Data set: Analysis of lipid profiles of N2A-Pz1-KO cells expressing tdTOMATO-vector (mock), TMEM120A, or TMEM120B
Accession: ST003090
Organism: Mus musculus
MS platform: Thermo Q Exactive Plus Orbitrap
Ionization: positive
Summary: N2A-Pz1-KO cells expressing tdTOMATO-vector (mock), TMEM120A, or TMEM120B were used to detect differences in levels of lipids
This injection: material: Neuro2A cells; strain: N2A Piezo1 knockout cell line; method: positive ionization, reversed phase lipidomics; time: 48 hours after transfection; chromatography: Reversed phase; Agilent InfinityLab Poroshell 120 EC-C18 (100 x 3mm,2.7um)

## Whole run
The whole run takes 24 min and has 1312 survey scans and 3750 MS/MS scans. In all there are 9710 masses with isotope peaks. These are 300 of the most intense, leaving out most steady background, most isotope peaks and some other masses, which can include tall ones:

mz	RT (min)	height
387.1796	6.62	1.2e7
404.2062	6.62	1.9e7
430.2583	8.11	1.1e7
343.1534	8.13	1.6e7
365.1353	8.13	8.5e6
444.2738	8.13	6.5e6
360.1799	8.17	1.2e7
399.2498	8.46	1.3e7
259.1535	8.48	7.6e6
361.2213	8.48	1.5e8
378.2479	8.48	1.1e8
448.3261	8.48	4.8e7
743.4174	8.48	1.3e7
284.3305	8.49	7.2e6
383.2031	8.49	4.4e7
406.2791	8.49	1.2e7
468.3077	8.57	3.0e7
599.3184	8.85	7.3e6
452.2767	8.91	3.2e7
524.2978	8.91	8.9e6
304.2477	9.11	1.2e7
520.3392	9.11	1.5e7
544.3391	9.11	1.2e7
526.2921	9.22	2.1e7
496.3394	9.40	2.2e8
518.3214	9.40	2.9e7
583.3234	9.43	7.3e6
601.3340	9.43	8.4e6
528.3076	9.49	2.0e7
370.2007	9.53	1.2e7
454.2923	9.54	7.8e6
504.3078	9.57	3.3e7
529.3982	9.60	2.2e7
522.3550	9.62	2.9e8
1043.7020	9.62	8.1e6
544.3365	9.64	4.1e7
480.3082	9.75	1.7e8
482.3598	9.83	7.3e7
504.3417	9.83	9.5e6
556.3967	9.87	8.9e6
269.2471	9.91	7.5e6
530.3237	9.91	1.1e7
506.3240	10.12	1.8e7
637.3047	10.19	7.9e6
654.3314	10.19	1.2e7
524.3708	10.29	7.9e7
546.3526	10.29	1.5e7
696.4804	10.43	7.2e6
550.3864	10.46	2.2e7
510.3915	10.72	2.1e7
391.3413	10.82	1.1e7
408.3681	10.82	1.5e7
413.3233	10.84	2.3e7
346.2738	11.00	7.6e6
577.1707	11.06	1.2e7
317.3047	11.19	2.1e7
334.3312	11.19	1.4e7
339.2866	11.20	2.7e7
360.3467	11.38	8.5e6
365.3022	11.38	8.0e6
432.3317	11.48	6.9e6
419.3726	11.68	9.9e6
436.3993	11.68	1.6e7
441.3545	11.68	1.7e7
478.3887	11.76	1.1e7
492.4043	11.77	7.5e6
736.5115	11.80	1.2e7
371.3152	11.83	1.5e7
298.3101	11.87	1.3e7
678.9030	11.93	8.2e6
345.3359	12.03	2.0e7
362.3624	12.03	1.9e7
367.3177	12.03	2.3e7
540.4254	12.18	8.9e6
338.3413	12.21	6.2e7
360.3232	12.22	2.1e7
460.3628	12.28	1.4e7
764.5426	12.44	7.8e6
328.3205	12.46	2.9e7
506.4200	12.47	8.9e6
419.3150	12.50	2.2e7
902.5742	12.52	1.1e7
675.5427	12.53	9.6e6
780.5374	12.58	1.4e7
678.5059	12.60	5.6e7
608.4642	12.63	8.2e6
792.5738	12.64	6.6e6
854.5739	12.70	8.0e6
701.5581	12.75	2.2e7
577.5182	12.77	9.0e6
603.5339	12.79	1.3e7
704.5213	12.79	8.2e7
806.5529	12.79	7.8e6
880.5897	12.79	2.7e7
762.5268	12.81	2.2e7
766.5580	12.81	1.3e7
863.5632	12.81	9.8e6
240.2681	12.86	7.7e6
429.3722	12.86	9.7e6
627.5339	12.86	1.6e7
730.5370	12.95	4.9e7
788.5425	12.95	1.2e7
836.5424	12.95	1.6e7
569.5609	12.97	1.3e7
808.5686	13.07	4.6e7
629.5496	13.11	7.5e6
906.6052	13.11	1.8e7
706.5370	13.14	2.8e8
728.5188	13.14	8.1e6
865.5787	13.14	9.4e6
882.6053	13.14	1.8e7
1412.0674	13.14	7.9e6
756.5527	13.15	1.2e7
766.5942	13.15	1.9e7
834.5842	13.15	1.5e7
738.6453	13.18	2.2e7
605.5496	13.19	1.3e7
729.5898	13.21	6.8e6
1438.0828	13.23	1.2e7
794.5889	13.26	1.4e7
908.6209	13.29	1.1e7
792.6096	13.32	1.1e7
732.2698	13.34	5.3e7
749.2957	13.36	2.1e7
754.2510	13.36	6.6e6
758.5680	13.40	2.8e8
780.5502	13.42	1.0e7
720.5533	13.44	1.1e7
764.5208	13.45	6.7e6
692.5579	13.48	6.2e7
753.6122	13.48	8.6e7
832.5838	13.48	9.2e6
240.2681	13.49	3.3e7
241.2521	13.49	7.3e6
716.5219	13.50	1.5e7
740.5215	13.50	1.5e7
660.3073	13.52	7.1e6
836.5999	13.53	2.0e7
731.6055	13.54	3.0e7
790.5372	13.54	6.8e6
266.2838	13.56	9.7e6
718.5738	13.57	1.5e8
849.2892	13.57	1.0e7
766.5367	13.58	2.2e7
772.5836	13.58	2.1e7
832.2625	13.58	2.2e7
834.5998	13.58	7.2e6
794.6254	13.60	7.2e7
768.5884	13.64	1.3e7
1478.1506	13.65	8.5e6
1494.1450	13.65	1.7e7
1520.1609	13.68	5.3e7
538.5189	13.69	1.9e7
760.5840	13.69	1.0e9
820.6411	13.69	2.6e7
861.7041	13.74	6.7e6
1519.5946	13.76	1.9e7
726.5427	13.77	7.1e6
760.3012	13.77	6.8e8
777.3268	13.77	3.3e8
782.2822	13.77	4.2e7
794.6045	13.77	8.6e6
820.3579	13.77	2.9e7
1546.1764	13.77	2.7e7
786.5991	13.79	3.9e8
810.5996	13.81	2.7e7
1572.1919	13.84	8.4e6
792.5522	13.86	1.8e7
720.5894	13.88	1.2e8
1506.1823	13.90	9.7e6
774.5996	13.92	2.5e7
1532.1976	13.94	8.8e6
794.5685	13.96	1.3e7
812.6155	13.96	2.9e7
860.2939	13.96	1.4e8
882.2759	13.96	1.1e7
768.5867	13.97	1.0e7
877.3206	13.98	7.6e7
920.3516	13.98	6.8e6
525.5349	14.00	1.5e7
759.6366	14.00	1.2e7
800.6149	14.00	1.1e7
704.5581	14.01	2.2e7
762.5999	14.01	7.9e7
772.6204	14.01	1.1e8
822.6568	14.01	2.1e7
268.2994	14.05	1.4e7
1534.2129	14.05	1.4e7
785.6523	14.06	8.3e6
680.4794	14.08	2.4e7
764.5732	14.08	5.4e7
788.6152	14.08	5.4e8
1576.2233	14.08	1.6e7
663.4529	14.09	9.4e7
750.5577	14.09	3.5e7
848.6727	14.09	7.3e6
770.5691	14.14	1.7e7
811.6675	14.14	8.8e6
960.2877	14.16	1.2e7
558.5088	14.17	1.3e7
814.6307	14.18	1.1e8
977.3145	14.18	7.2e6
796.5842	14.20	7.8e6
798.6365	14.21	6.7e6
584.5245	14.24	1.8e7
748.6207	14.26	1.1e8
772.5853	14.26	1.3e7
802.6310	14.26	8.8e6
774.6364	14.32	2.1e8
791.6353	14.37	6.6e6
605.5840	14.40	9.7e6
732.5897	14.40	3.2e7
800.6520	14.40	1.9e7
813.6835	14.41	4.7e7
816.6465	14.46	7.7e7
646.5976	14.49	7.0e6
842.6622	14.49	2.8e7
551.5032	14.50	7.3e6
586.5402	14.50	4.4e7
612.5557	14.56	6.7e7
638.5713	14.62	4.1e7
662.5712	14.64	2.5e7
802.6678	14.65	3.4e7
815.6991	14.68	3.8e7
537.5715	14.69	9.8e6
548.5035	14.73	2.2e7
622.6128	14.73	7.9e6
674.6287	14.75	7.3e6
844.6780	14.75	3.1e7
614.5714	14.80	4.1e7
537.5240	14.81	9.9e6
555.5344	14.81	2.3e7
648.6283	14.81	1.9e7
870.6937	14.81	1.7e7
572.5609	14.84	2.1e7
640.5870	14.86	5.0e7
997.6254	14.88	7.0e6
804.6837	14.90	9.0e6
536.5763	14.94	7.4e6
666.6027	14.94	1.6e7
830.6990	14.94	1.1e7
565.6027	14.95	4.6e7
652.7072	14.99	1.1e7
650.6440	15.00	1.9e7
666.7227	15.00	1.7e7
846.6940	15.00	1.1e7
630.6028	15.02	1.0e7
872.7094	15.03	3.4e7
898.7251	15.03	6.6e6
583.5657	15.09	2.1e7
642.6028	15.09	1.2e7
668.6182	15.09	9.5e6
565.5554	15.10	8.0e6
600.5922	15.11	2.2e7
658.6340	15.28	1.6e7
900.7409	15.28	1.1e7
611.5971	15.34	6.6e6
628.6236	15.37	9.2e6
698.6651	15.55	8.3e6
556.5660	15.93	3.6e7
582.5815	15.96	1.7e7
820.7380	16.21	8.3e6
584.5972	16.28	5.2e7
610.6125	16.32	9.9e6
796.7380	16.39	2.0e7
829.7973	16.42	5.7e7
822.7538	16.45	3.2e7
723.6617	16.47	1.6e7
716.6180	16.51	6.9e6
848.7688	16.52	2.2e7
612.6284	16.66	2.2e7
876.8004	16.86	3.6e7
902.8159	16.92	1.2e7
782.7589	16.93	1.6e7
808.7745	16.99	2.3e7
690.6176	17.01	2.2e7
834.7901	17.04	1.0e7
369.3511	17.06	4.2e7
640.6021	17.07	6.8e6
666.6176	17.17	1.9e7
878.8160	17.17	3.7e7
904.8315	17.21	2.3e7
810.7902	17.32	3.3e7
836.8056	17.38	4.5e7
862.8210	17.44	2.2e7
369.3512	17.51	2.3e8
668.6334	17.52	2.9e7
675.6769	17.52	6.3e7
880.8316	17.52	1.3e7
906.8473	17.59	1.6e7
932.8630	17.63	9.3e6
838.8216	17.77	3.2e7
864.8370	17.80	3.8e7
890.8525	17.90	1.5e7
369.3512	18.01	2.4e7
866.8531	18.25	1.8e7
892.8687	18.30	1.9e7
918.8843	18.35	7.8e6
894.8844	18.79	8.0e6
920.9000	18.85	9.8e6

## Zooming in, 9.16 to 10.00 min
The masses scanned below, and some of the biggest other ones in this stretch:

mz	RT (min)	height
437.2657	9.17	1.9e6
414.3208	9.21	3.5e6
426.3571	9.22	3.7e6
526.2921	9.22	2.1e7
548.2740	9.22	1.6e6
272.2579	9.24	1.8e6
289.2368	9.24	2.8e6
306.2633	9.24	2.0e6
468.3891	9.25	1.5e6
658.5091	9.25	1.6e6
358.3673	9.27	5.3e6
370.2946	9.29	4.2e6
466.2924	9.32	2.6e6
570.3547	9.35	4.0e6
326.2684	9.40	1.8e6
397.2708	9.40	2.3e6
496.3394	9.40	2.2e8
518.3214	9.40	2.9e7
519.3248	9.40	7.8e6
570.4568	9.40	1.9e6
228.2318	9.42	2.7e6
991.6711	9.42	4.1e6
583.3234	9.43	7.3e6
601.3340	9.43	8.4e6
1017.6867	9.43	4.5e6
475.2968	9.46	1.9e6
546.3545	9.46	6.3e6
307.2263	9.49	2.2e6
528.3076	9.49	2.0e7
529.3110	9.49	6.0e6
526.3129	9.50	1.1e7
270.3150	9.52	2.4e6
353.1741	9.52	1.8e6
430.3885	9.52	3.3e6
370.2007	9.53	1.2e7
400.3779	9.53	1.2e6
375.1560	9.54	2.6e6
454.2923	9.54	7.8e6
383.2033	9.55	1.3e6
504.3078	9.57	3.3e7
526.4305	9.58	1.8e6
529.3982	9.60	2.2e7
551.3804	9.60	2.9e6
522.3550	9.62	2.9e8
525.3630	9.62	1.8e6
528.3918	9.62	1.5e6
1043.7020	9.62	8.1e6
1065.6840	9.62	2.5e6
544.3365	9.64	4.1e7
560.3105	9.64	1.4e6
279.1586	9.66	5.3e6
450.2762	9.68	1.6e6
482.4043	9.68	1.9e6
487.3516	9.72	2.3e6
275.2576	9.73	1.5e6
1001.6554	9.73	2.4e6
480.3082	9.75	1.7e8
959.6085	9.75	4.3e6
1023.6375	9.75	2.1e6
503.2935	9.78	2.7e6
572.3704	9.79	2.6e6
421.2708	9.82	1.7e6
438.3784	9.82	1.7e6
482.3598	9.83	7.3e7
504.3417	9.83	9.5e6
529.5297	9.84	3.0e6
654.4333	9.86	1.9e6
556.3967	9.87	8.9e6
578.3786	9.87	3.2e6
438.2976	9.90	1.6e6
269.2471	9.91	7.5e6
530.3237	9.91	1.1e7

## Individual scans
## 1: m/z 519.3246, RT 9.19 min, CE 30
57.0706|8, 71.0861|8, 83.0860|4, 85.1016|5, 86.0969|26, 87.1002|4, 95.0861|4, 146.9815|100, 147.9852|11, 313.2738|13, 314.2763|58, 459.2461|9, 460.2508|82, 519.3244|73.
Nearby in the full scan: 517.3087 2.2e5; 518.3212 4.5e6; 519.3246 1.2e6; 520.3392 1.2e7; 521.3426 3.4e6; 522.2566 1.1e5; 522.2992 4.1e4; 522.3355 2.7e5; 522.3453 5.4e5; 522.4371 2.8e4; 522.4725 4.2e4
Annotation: Composition C24H50NNaO7P+; not identified further. The selected precursor is its M+1 isotope peak.

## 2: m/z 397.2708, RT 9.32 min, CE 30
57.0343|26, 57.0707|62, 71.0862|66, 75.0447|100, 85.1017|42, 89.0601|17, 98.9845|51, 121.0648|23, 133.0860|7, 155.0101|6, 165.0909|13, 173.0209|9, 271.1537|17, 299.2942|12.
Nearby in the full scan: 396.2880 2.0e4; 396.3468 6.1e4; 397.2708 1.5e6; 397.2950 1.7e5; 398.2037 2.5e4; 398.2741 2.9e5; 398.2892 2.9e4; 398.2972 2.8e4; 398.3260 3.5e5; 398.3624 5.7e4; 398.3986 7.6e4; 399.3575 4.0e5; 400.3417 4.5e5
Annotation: Assigned ions: 75.0447 C3H7O2+, 71.0862 C5H11+. Tentatively the lipid LPA O-16:0 (C19H41O6P, [M+H]+). (p = 0.51)

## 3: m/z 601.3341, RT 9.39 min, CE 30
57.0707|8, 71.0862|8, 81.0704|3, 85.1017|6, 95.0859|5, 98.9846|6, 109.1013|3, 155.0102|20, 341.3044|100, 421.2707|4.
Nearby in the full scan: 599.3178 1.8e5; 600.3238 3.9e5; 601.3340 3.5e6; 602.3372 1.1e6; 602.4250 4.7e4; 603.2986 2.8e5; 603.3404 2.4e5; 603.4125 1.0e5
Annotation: Assigned product ions: 155.0102 C3H8O5P+, 85.1017 C6H13+, 71.0862 C5H11+, 57.0707 C4H9+. Composition C27H54O12P+; not identified further.

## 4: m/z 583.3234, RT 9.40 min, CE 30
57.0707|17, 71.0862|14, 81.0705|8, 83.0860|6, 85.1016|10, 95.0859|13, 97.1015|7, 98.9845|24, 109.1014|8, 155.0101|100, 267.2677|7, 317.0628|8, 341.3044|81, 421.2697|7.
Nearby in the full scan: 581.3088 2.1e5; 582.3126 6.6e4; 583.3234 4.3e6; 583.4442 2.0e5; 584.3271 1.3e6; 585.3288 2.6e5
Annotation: Assigned ions: 155.0101 C3H8O5P+, 98.9845 H4O4P+. Probably LPI 18:0, C27H53O12P, as [M+H-H2O]+. (p = 0.79)

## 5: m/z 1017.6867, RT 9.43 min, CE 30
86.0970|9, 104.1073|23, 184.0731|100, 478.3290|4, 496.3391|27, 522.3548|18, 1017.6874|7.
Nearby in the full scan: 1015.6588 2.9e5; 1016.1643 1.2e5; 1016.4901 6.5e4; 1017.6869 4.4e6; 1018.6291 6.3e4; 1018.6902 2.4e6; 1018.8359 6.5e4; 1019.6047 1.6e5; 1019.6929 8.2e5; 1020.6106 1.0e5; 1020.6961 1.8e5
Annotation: Low-mass fragments fit 104.1073 C5H14NO+, 86.0970 C5H12N+. Often a marker: 104.1073 (choline); isomers are possible.

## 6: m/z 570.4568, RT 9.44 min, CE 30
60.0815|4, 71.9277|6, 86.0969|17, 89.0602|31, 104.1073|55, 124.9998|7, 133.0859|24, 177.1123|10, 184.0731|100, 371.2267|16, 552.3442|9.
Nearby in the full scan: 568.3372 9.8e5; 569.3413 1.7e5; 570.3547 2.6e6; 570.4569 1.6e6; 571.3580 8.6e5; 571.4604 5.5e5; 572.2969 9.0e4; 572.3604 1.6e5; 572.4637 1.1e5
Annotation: Low-mass fragments fit 133.0859 C6H13O3+, 104.1073 C5H14NO+, 89.0602 C4H9O2+, 86.0969 C5H12N+. Often a marker: 133.0859 (polyethylene glycol unit), 104.1073 (choline), 89.0602 (polyethylene glycol unit); isomers are possible. The spectrum may be mixed.

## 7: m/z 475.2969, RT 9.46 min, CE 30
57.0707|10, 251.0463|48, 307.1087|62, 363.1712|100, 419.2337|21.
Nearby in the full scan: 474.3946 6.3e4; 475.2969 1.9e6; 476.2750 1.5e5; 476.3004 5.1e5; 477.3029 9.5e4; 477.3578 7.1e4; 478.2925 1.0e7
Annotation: Composition C28H44O4P+; not identified further.

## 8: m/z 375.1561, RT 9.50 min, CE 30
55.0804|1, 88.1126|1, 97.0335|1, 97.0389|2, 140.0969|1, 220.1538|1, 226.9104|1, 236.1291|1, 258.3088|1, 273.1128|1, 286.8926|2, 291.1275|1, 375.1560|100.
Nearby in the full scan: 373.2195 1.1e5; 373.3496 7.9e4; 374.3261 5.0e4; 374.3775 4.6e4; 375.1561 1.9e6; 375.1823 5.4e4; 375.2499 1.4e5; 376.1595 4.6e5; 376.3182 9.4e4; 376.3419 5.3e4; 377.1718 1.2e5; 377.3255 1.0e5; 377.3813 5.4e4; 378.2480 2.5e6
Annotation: Composition C22H24NaO4+; not identified further. This ion alone may not settle the call.

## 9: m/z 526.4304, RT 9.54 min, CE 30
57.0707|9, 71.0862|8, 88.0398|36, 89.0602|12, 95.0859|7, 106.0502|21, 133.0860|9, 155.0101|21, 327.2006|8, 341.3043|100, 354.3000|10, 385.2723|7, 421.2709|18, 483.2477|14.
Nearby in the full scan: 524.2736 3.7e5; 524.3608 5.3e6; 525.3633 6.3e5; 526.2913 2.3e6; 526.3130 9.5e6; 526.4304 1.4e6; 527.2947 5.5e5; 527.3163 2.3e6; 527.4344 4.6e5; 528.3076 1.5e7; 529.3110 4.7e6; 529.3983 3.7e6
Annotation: Ion formula probably C27H60NO8+. This spectrum alone may not be enough to confirm it. Much of the strong signal is not assigned to this ion. The spectrum may be mixed.

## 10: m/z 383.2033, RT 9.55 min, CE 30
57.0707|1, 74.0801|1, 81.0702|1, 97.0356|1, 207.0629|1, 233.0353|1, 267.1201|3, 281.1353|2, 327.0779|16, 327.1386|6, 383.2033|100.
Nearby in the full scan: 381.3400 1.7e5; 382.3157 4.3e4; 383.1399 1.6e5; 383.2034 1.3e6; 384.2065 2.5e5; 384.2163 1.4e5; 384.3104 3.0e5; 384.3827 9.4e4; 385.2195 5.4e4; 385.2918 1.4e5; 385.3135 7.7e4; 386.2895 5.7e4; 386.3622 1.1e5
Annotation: Composition C18H32NaO7+; not identified further. This ion alone may not settle the call.

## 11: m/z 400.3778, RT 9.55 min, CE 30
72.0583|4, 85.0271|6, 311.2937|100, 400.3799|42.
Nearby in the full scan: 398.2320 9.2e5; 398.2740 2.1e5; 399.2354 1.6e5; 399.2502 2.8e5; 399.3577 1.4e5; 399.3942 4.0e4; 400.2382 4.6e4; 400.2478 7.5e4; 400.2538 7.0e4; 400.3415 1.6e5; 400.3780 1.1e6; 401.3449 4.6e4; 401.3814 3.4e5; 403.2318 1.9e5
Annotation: Composition C24H50NO3+; not identified further. This scan alone may not settle the call.

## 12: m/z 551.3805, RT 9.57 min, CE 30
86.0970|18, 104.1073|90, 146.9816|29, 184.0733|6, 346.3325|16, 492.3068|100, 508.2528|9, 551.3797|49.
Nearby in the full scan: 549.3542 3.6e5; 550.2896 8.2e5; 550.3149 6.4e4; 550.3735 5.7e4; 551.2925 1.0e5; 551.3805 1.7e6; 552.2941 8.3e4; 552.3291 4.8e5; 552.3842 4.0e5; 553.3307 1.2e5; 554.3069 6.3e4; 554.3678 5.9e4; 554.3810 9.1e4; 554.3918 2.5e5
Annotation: Low-mass fragments fit 104.1073 C5H14NO+, 86.0970 C5H12N+. Often a marker: 104.1073 (choline); isomers are possible.

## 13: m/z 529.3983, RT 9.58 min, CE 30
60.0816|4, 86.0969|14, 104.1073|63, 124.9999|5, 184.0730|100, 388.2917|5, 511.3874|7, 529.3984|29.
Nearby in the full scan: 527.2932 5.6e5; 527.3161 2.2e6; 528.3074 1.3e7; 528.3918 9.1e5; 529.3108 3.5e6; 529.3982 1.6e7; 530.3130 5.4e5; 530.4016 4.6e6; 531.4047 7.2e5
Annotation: Tentative formulas, best first: C32H53N2O4+, score 0.70. If right, neutral C32H52N2O4, [M+H]+. If C32H53N2O4+: fragments: 104.1073 C5H14NO+, 86.0969 C5H12N+.

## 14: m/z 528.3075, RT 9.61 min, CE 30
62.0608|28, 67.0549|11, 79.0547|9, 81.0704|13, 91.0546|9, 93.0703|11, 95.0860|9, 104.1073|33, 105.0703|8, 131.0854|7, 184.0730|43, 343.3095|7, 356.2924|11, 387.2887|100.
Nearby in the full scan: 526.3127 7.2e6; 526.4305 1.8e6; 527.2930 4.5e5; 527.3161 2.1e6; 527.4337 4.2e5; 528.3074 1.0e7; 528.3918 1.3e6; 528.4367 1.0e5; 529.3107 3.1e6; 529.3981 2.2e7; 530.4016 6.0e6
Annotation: Assigned ions: 184.0730 C5H15NO4P+, 104.1073 C5H14NO+. Ion formula probably C27H47NO7P+. (p = 0.65)

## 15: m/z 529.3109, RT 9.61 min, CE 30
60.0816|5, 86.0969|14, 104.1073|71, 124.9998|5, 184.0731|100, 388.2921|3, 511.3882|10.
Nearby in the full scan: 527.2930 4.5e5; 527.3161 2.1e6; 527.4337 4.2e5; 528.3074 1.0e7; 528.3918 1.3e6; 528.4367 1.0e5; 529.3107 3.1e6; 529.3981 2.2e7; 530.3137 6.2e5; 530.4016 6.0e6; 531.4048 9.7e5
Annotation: Probably LPE 22:5, C27H46NO7P, as [M+H]+. The selected precursor is its M+1 isotope peak. (p = 0.82) The spectrum may be mixed.

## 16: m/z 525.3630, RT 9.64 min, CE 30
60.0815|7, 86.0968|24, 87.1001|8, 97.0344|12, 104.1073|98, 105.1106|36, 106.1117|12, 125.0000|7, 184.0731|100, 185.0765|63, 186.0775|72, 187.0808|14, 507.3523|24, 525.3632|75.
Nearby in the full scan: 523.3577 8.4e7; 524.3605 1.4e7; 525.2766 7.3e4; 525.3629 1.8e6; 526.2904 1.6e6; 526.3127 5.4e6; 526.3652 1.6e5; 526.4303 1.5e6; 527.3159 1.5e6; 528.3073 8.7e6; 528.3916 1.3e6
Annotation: Low-mass fragments fit 104.1073 C5H14NO+, 86.0968 C5H12N+. Often a marker: 104.1073 (choline); isomers are possible.

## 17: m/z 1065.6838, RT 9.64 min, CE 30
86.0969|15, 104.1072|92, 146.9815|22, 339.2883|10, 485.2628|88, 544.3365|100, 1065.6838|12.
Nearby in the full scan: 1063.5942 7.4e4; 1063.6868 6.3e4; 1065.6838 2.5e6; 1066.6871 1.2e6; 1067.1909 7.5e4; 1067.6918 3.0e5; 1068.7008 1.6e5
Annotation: Fragments: 339.2883 C19H40NaO3+, 146.9815 C2H5NaO4P+, 104.1072 C5H14NO+, 86.0969 C5H12N+. Composition C52H104N2NaO14P2+; not identified further. (p = 0.99) Likely class: Glycerophospholipids.

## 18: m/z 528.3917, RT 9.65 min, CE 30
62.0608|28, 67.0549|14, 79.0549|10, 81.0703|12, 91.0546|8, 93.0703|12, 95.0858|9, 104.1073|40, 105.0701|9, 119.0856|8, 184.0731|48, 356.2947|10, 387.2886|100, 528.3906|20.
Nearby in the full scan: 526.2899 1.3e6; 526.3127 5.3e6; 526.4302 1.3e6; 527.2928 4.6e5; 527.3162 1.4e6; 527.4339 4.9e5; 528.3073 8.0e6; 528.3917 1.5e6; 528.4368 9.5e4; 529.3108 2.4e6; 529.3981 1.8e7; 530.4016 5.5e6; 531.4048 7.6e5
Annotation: Low-mass fragments fit 105.0701 C8H9+, 104.1073 C5H14NO+, 93.0703 C7H9+, 81.0703 C6H9+, 79.0549 C6H7+. Often a marker: 104.1073 (choline); isomers are possible. The spectrum may be mixed.

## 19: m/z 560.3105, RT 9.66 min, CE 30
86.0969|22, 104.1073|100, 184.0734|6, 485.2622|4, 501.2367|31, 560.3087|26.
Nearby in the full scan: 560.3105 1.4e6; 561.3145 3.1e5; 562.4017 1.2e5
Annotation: Assigned product ions: 104.1073 C5H14NO+, 86.0969 C5H12N+. Probably LPC 18:1, C26H52NO7P, as [M+K]+. (p = 0.89)

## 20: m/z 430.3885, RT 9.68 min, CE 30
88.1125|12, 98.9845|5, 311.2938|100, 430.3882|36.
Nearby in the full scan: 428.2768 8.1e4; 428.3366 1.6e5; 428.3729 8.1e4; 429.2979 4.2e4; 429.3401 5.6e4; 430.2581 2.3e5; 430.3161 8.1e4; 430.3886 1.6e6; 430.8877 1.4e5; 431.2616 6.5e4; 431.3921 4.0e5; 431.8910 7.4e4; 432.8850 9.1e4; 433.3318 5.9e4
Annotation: Composition C25H52NO4+; not identified further.

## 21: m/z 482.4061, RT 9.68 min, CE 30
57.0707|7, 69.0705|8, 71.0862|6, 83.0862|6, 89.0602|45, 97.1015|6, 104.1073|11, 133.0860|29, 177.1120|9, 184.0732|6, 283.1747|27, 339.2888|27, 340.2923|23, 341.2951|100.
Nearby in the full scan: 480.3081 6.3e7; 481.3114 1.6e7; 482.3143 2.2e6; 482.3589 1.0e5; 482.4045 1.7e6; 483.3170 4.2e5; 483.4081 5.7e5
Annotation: Composition C25H56NO7+; not identified further. Much of the strong signal is not assigned to this ion. The spectrum may be mixed.

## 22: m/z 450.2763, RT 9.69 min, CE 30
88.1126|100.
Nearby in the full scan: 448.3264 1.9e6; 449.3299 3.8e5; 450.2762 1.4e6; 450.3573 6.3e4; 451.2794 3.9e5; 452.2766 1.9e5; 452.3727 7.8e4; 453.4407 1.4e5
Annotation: Tentative formulas, best first: C25H41NO4P+, score 0.41. Low-mass fragments fit 88.1126 C5H14N+.

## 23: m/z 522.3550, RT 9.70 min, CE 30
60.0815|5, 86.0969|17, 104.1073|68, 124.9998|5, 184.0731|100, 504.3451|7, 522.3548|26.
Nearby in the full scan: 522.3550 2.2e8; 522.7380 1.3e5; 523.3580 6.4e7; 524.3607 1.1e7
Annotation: Appears at about the same time as scan 19, and the two masses fit one molecule, C26H52NO7P, as [M+K]+ there and [M+H]+ here. Fragments: 184.0731 C5H15NO4P+, 104.1073 C5H14NO+, 86.0969 C5H12N+. [M+H]+ of LPC 18:1, C26H52NO7P (rule-based lipid annotation).

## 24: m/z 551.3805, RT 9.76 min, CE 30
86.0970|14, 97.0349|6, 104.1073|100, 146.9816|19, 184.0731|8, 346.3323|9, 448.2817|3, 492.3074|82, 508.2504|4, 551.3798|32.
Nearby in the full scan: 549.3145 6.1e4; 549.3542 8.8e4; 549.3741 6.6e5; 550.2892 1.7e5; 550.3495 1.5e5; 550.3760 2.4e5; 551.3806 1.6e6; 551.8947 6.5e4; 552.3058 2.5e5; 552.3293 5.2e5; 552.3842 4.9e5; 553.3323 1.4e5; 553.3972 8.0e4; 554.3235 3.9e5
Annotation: Low-mass fragments fit 104.1073 C5H14NO+, 86.0970 C5H12N+. Often a marker: 104.1073 (choline); isomers are possible.

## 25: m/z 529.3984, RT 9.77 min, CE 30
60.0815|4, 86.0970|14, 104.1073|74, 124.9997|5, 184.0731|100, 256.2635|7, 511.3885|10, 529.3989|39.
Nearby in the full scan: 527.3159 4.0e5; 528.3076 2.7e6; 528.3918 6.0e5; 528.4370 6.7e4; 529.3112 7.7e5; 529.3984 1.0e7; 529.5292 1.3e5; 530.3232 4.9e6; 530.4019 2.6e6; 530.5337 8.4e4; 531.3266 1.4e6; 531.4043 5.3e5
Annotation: Tentative formulas, best first: C32H53N2O4+, score 0.60. If right, neutral C32H52N2O4, [M+H]+. If C32H53N2O4+: assigned product ions: 104.1073 C5H14NO+, 86.0970 C5H12N+. Mass differences fit H2O to 511.3885.

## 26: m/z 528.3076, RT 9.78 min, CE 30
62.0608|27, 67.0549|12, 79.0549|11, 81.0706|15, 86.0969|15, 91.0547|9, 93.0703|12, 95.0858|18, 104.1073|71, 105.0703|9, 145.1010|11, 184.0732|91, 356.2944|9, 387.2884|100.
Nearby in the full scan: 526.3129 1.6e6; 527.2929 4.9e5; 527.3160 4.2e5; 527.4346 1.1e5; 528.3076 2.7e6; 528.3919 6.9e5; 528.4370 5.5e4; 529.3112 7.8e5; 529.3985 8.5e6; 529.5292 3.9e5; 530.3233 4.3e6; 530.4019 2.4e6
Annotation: Assigned product ions: 184.0732 C5H15NO4P+, 104.1073 C5H14NO+. Ion formula probably C27H47NO7P+. (p = 0.65)

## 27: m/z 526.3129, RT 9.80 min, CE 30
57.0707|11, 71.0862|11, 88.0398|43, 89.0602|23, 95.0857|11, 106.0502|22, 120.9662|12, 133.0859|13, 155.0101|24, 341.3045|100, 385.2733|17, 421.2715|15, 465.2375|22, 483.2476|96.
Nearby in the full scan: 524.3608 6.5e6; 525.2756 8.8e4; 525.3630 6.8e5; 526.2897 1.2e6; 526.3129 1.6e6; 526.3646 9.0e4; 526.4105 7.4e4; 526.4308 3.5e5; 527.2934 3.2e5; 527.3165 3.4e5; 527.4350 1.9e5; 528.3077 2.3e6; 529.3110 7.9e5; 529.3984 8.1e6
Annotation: Assigned product ions: 421.2715 C21H42O6P+, 385.2733 C18H42O6P+, 155.0101 C3H8O5P+, 106.0502 C3H8NO3+, 89.0602 C4H9O2+, 88.0398 C3H6NO2+. Composition C24H49NO9P+; not identified further. The spectrum may be mixed.

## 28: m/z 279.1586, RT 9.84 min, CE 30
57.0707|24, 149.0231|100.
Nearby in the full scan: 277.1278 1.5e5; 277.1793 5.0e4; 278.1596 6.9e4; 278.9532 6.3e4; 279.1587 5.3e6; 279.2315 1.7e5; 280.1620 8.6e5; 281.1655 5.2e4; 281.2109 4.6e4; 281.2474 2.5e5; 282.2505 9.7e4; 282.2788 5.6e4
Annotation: C16H23O4+; most likely C16H22O4 as [M+H]+. No structure assigned. (p = 1.00) Likely class: Benzene and substituted derivatives.

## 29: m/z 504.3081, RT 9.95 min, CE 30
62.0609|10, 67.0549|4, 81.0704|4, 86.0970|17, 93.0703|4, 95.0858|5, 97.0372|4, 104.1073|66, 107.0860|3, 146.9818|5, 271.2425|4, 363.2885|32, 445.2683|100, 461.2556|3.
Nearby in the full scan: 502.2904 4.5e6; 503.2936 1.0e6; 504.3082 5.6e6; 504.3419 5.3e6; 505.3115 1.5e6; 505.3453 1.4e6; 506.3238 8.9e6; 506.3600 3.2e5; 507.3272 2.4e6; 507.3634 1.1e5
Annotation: Assigned ions: 104.1073 C5H14NO+, 86.0970 C5H12N+, 62.0609 C2H8NO+. Ion formula probably C25H47NO7P+.

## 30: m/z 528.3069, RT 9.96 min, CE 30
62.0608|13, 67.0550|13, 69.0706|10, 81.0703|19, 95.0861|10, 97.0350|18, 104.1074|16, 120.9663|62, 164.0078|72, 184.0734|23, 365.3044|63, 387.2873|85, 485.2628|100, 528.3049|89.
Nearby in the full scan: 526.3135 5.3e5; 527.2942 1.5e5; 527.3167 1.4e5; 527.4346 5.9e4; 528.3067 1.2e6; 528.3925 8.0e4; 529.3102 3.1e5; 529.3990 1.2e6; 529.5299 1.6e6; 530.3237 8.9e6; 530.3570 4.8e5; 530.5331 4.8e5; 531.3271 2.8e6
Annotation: Assigned ions: 387.2873 C23H40NaO3+, 365.3044 C21H42NaO3+, 164.0078 C2H8NNaO4P+, 104.1074 C5H14NO+, 81.0703 C6H9+, 67.0550 C5H7+. Composition C25H48NNaO7P+; not identified further. (p = 1.00) Likely class: Glycerophospholipids.

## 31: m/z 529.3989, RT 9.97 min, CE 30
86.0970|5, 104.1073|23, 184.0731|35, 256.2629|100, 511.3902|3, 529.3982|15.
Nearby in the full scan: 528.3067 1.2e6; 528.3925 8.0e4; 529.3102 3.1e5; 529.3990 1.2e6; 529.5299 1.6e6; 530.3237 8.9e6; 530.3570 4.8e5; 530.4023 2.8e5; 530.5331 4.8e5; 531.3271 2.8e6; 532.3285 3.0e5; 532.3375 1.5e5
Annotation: Low-mass fragments fit 104.1073 C5H14NO+, 86.0970 C5H12N+. Often a marker: 104.1073 (choline); isomers are possible. The spectrum may be mixed.

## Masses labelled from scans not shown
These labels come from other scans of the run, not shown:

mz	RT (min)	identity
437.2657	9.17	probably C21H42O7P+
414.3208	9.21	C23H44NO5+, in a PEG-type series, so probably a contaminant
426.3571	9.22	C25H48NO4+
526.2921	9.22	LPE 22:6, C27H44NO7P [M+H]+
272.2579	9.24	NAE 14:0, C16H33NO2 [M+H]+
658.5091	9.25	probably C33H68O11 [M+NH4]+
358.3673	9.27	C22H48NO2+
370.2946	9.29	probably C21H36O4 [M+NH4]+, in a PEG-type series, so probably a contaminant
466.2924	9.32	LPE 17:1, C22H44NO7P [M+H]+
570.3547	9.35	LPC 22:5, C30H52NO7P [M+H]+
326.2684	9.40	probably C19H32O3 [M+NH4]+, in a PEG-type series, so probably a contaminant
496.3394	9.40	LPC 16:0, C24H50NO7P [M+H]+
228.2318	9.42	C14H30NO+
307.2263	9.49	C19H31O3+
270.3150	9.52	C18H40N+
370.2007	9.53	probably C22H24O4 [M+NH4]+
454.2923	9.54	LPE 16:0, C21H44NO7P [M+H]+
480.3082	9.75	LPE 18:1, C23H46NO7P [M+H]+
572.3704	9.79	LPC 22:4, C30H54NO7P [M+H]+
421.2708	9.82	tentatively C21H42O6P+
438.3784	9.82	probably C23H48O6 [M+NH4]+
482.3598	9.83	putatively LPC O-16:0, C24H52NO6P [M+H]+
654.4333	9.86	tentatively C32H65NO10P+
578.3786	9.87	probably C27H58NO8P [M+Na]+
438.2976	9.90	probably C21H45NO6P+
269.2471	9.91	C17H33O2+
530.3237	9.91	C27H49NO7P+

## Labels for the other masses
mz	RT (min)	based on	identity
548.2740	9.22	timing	probably [M+Na]+ of the molecule that gives 526.2921 (LPE 22:6)
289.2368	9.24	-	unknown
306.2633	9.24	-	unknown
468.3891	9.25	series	likely a PEG-type polymer or detergent, in a series with steps of C2H4O
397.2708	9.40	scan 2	tentatively LPA O-16:0, C19H41O6P [M+H]+
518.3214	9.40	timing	probably [M+Na]+ of the molecule that gives 496.3394 (LPC 16:0)
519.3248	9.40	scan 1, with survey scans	probably an isotope peak of 518.3214
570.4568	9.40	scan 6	unknown
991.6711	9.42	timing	probably [2M+H]+ of the molecule that gives 496.3394 (LPC 16:0)
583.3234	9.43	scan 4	likely LPI 18:0, C27H53O12P [M+H-H2O]+
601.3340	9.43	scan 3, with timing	probably [M+H]+ of the molecule that gives 583.3234 (likely LPI 18:0)
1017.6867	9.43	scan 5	unknown
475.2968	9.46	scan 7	probably C28H44O4P+
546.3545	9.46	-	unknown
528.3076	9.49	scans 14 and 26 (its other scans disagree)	tentatively C27H47NO7P+
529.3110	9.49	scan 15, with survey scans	probably an isotope peak of 528.3076
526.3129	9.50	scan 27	probably C24H49NO9P+ (the spectrum may be mixed)
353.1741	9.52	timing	probably [M+H]+ of the molecule that gives 370.2007 (C22H24O4)
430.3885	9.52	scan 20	probably C25H52NO4+
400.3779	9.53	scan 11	probably C24H50NO3+
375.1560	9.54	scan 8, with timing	probably [M+Na]+ of the molecule that gives 370.2007 (C22H24O4)
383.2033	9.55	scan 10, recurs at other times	probably C18H32NaO7+ (perhaps background, or a peak's tail)
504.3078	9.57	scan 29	tentatively C25H47NO7P+
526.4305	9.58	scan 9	tentatively C27H60NO8+ (the spectrum may be mixed)
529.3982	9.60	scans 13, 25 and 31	unknown
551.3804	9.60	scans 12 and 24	unknown
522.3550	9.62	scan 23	LPC 18:1, C26H52NO7P [M+H]+
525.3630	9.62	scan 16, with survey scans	probably an isotope peak of 522.3550
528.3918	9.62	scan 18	unknown
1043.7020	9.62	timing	probably [2M+H]+ of the molecule that gives 522.3550 (LPC 18:1)
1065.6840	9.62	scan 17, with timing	probably [2M+Na]+ of the molecule that gives 522.3550 (LPC 18:1)
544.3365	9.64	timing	probably [M+Na]+ of the molecule that gives 522.3550 (LPC 18:1)
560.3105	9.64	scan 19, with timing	probably [M+K]+ of the molecule that gives 522.3550 (LPC 18:1)
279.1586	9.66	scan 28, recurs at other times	probably C16H22O4 [M+H]+ (perhaps background, or a peak's tail)
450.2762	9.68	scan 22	unknown
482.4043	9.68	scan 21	probably C25H56NO7+ (the spectrum may be mixed)
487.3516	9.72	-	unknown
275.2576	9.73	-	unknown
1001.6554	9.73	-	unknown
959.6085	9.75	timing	probably [2M+H]+ of the molecule that gives 480.3082 (LPE 18:1)
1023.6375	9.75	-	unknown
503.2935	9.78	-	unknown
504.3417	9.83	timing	probably [M+Na]+ of the molecule that gives 482.3598 (putatively LPC O-16:0)
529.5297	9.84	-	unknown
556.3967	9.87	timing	probably [M+H]+ of the molecule that gives 578.3786 (C27H58NO8P)

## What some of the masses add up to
- At 9.22 min, 2 masses probably come from one molecule, LPE 22:6 (C27H44NO7P): 526.2921 [M+H]+ and 548.2740 [M+Na]+.
- At 9.40 min, 3 masses probably come from one molecule, LPC 16:0 (C24H50NO7P): 496.3394 [M+H]+, 518.3214 [M+Na]+ and 991.6711 [2M+H]+.
- At 9.43 min, 2 masses probably come from one molecule, likely LPI 18:0 (C27H53O12P): 583.3234 [M+H-H2O]+ and 601.3340 [M+H]+.
- At 9.53 min, 3 masses probably come from one molecule, C22H24O4: 370.2007 [M+NH4]+, 353.1741 [M+H]+ and 375.1560 [M+Na]+.
- At 9.62 min, 5 masses probably come from one molecule, LPC 18:1 (C26H52NO7P): 522.3550 [M+H]+, 544.3365 [M+Na]+, 560.3105 [M+K]+, 1043.7020 [2M+H]+ and 1065.6840 [2M+Na]+.
- At 9.75 min, 2 masses probably come from one molecule, LPE 18:1 (C23H46NO7P): 480.3082 [M+H]+ and 959.6085 [2M+H]+.
- At 9.83 min, 2 masses probably come from one molecule, putatively LPC O-16:0 (C24H52NO6P): 482.3598 [M+H]+ and 504.3417 [M+Na]+.
- At 9.87 min, 2 masses probably come from one molecule, C27H58NO8P: 578.3786 [M+Na]+ and 556.3967 [M+H]+.